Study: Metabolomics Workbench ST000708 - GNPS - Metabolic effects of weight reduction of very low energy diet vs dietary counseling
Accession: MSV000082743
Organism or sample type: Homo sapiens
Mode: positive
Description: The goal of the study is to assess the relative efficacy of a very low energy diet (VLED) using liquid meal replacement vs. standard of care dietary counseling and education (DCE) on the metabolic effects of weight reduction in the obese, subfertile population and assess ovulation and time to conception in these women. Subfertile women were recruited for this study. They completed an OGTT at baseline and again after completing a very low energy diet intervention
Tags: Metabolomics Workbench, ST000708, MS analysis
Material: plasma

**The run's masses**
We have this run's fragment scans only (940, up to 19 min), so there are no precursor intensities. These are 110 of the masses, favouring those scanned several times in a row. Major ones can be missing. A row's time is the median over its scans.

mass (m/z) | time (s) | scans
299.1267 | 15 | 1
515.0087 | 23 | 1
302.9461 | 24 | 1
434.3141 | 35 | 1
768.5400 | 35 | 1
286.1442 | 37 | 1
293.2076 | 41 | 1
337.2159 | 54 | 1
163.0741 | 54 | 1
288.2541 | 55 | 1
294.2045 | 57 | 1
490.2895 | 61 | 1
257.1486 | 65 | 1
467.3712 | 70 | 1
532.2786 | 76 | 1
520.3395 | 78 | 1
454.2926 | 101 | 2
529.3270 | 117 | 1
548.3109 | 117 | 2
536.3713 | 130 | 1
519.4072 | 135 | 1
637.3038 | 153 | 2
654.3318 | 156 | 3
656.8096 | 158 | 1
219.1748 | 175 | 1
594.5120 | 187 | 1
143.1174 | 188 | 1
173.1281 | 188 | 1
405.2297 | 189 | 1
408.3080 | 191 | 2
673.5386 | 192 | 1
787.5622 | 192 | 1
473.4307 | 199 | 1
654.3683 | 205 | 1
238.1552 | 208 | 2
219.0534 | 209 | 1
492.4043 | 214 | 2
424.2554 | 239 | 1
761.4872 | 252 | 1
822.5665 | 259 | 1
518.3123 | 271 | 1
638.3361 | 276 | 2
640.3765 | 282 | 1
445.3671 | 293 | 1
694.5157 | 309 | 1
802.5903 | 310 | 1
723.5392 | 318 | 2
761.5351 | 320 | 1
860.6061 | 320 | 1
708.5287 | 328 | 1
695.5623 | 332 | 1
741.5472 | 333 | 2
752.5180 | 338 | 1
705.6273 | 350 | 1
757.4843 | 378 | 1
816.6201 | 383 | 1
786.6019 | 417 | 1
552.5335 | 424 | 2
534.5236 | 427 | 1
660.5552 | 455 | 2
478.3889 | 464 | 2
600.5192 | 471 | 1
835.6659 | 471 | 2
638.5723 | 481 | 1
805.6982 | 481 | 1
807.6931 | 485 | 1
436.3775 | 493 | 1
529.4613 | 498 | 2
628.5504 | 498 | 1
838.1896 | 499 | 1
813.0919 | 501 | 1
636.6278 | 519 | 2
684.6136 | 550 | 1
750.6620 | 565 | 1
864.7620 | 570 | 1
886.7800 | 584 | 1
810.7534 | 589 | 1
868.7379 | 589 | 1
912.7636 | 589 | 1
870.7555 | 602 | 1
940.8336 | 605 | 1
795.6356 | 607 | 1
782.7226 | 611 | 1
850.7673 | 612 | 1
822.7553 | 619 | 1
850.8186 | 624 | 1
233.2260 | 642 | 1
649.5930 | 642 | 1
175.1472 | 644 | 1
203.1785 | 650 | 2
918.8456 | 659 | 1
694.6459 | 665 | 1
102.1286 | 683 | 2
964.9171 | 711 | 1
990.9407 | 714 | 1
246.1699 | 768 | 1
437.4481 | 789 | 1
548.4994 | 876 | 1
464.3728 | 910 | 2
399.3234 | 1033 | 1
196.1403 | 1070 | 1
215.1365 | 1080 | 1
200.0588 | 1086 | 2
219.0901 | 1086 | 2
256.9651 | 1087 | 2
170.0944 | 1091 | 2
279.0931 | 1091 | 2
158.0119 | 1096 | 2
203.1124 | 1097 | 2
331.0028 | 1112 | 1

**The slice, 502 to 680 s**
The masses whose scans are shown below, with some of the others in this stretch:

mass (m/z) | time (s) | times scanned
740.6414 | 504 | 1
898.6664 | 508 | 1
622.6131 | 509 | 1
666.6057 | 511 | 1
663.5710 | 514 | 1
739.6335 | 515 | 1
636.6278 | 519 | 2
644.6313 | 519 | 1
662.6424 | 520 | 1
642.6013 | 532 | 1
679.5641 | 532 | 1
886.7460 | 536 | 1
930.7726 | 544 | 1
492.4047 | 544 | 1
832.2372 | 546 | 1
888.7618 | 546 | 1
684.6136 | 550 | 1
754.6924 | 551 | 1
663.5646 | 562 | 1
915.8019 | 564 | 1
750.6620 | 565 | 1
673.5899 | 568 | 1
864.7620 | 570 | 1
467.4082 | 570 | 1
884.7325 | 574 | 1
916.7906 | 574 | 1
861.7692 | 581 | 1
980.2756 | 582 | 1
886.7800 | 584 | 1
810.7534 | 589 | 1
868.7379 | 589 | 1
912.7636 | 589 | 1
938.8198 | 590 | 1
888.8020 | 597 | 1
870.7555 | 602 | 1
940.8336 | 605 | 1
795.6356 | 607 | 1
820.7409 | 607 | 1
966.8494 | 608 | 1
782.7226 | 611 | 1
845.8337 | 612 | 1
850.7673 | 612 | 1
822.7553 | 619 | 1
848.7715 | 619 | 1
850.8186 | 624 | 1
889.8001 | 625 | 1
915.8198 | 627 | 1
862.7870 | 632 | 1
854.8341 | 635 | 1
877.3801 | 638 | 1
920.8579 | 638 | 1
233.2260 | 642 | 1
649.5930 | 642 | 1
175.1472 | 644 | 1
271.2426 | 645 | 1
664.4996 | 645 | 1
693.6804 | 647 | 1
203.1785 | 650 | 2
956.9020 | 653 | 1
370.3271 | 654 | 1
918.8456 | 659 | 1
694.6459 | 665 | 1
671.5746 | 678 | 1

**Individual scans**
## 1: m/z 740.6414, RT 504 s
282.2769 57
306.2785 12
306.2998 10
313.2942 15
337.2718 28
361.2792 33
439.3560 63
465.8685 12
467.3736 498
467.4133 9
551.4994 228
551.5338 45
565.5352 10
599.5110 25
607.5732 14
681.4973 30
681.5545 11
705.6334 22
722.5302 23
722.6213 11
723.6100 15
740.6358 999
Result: Best ion formula, uncertain: C44H86NO7+.
Peak assignments: 740.6358 C44H86NO7+ (precursor) | 467.3736 C28H51O5+ | 337.2718 C21H37O3+

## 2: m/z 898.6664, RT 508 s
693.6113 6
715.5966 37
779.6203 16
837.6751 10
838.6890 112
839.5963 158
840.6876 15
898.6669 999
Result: Likely formula C52H94NO7P ([M+Na]+, ion C52H94NNaO7P+). Confidence 0.83. Class: Glycerophospholipids.
Peak assignments: 898.6669 C52H94NNaO7P+ (precursor) | 839.5963 C49H85NaO7P+ loss of C3H9N

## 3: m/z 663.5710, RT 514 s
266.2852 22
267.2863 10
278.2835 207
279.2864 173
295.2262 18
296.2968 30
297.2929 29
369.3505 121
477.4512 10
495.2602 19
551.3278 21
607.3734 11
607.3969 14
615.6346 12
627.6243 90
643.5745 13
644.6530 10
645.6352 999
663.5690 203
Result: The ion is C45H75O3+. A better scan would help confirm this. Some main peaks are unassigned, so the spectrum may be mixed.

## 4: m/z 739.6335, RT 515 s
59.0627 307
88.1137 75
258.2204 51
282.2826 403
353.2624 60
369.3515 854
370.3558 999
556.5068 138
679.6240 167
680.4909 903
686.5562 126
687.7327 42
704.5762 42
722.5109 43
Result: Best ion formula, uncertain: C47H83N2O4+. This ion alone may not settle the call. Confidence 0.76.
Peak assignments: 679.6240 C46H81NO2+• | 556.5068 C37H66NO2+ | 369.3515 C27H45+ | 258.2204 C18H28N+

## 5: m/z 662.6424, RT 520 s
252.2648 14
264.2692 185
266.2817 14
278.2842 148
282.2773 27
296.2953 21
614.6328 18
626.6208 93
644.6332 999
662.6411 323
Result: Tentatively the lipid Cer 43:2;O2 (C43H83NO3, [M+H]+). Confidence 0.59.
Peak assignments: 662.6411 C43H84NO3+ (precursor) | 644.6332 C43H82NO2+ loss of H2O | 626.6208 C43H80NO+ loss of 2 H2O | 278.2842 C19H36N+ | 264.2692 C18H34N+

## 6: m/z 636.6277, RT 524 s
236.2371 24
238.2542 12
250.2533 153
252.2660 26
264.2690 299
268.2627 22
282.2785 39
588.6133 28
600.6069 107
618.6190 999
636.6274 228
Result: Tentatively the lipid Cer 41:1;O2 (C41H81NO3, [M+H]+). Confidence 0.55.
Peak assignments: 636.6274 C41H82NO3+ (precursor) | 618.6190 C41H80NO2+ loss of H2O | 600.6069 C41H78NO+ loss of 2 H2O | 264.2690 C18H34N+ | 250.2533 C17H32N+

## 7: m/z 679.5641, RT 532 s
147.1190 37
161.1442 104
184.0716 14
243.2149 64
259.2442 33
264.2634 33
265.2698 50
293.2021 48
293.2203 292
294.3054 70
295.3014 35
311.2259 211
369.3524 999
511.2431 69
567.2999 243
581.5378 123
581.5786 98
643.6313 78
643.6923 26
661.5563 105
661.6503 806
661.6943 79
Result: Best ion formula, uncertain: C45H75O4+. This ion alone may not settle the call.

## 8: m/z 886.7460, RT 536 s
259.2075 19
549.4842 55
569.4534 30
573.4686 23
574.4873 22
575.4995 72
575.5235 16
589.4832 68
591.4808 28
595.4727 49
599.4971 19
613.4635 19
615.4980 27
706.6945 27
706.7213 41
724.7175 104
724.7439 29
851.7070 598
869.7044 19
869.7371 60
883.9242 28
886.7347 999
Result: Best ion formula, uncertain: C55H100NO7+.
Peak assignments: 851.7070 C55H95O6+ loss of H2O + NH3 | 724.7175 C46H94NO4+ | 706.7213 C50H92N+ | 615.4980 C39H67O5+ | 589.4832 C37H65O5+ | 569.4534 C37H61O4+ | 549.4842 C35H65O4+

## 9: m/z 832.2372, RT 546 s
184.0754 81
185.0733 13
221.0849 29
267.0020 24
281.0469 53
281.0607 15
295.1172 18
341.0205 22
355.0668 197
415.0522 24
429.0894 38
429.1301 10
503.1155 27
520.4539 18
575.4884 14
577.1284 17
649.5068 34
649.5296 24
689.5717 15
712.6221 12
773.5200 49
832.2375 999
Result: Likely siloxane background ion. Confidence 0.95.

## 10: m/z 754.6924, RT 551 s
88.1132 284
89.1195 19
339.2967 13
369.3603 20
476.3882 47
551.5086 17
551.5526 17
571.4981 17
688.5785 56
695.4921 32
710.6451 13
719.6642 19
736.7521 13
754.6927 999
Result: Best ion formula, uncertain: C46H92NO6+. Confidence 0.73.

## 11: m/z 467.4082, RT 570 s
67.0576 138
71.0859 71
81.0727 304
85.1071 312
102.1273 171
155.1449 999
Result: Low-mass fragments fit 102.1273 C6H16N+, 71.0859 C5H11+. No formula scored well. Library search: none.

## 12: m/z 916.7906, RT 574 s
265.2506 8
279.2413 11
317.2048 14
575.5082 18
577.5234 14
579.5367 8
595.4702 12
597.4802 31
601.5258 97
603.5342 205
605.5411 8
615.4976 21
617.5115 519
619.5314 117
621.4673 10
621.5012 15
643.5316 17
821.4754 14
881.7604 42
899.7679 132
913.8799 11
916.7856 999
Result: Precursor loses NH3 to 899.7679. No formula scored well. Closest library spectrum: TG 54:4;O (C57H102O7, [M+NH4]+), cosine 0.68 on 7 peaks; too weak to name it.

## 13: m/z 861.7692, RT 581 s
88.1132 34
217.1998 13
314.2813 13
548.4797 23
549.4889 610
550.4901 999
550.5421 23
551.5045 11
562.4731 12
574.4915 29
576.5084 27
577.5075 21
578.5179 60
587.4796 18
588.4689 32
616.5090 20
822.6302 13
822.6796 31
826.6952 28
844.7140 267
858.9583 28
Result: Best ion formula, uncertain: C54H102NO6+. What was isolated is the M+1 isotope of that ion.

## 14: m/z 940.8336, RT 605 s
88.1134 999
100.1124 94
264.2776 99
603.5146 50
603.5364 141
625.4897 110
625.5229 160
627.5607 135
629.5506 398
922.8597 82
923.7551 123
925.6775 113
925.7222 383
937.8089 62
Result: Best ion formula, uncertain: C60H110NO6+.

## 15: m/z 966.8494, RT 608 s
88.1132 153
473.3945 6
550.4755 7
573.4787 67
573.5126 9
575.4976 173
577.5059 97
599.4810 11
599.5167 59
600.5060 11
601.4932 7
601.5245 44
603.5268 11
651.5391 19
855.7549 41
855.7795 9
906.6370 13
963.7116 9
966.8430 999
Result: Best ion formula, uncertain: C62H112NO6+. Confidence 0.84. Class: Glycerolipids.
Peak assignments: 966.8430 C62H112NO6+ (precursor) | 855.7795 C56H103O5+ | 855.7549 C59H99O3+ | 651.5391 C43H71O4+ | 577.5059 C36H67NO4+• | 573.4787 C36H63NO4+•

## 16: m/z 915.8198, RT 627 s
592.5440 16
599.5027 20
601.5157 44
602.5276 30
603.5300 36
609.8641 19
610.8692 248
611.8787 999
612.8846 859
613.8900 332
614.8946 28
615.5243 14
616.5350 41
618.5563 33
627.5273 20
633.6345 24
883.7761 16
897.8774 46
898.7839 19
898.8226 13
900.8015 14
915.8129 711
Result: Best ion formula, uncertain: C58H108NO6+. What was isolated is the M+1 isotope of that ion.

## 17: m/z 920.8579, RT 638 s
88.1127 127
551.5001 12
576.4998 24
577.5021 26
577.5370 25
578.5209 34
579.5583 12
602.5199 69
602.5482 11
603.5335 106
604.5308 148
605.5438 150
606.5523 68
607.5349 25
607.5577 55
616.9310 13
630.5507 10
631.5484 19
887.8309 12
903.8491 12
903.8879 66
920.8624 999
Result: Best ion formula, uncertain: C58H114NO6+. A better scan would help confirm this.

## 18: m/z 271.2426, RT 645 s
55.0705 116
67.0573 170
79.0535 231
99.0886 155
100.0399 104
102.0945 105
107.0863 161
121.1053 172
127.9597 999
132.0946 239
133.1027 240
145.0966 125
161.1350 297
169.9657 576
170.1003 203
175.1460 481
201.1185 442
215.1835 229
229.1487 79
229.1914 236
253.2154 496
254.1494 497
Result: Low-mass fragments fit 107.0863 C8H11+. No formula scored well. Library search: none.

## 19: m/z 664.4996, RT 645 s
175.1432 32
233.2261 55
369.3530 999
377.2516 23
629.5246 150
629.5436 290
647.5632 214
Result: Best ion formula, uncertain: C39H70NO5S+. Confidence 0.64.
Peak assignments: 233.2261 C17H29+

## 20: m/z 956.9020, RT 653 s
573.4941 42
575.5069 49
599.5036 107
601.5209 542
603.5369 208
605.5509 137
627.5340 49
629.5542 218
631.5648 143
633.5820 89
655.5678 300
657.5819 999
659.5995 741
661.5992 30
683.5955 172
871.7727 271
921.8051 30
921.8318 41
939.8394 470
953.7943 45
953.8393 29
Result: Best ion formula, uncertain: C62H118NO5+.
Peak assignments: 659.5995 C43H79O4+ | 657.5819 C43H77O4+ | 633.5820 C41H77O4+ | 631.5648 C41H75O4+ | 629.5542 C41H73O4+ | 605.5509 C39H73O4+ | 603.5369 C39H71O4+ | 601.5209 C39H69O4+ | 575.5069 C37H67O4+

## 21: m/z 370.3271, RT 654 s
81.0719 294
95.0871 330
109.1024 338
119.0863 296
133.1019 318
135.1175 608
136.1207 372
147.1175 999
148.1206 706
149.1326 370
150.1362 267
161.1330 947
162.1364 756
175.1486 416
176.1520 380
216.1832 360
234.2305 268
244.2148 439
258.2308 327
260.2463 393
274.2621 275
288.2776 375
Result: Low-mass fragments fit 161.1330 C12H17+, 149.1326 C11H17+, 147.1175 C11H15+, 135.1175 C10H15+, 133.1019 C10H13+, 119.0863 C9H11+, 109.1024 C8H13+. No formula scored well. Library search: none.

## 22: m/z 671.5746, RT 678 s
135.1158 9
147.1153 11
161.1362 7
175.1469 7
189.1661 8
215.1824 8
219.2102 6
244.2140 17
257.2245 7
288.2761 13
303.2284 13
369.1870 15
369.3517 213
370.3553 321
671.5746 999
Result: Tentatively the lipid CE 18:2 (C45H76O2, [M+Na]+). Confidence 0.53.
Peak assignments: 671.5746 C45H76NaO2+ (precursor) | 303.2284 C18H32NaO2+

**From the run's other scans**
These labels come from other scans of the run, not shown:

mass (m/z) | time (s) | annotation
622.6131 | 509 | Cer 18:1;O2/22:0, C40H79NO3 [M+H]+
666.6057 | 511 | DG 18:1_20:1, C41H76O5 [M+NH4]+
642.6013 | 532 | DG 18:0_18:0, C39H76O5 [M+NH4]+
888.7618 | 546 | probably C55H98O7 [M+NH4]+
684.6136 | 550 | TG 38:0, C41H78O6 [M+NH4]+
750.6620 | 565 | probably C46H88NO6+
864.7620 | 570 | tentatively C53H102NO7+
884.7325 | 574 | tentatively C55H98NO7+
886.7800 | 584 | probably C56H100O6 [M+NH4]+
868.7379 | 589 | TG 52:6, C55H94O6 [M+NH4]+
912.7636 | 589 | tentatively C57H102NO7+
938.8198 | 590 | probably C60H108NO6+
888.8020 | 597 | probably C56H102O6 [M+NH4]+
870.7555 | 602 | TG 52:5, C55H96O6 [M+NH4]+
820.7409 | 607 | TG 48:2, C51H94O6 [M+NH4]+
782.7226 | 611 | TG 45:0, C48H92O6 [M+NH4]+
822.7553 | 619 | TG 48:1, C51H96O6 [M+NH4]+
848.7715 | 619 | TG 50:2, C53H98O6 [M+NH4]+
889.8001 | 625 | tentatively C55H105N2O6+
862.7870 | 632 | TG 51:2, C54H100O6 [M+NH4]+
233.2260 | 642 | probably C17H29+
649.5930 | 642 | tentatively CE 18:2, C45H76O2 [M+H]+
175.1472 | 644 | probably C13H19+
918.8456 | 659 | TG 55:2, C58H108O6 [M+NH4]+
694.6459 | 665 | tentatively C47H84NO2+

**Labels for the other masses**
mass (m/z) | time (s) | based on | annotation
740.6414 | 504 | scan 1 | tentatively C44H86NO7+
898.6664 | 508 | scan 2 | probably C52H94NO7P [M+Na]+
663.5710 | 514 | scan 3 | probably C45H75O3+ (the spectrum may be mixed)
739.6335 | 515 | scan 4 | tentatively C47H83N2O4+
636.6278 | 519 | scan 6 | tentatively Cer 41:1;O2, C41H81NO3 [M+H]+
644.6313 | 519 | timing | probably [M+H-H2O]+ of the molecule that gives 662.6424 (tentatively Cer 43:2;O2)
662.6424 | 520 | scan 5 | tentatively Cer 43:2;O2, C43H83NO3 [M+H]+
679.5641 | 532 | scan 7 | tentatively C45H75O4+
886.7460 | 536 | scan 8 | tentatively C55H100NO7+
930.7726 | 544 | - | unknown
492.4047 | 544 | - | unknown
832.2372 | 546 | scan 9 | probably a siloxane background ion
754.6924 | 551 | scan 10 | tentatively C46H92NO6+
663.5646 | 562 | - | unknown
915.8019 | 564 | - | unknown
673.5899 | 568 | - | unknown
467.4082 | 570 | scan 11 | unknown
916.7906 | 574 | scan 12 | unknown
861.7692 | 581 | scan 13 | perhaps an isotope peak of C54H102NO6+
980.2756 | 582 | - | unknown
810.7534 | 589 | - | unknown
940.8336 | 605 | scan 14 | tentatively C60H110NO6+
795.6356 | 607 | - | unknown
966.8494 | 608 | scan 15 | tentatively C62H112NO6+
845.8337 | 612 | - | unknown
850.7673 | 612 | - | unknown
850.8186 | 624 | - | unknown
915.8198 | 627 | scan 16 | perhaps an isotope peak of C58H108NO6+
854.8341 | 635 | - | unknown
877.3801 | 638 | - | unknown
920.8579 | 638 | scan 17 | tentatively C58H114NO6+
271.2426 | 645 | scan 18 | unknown
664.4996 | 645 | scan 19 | tentatively C39H70NO5S+
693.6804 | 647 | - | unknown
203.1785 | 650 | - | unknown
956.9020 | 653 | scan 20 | tentatively C62H118NO5+
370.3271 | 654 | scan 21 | unknown
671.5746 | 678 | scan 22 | tentatively CE 18:2, C45H76O2 [M+Na]+

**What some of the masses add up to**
- At 520 s, 2 masses probably come from one molecule, tentatively Cer 43:2;O2 (C43H83NO3): 662.6424 [M+H]+ and 644.6313 [M+H-H2O]+.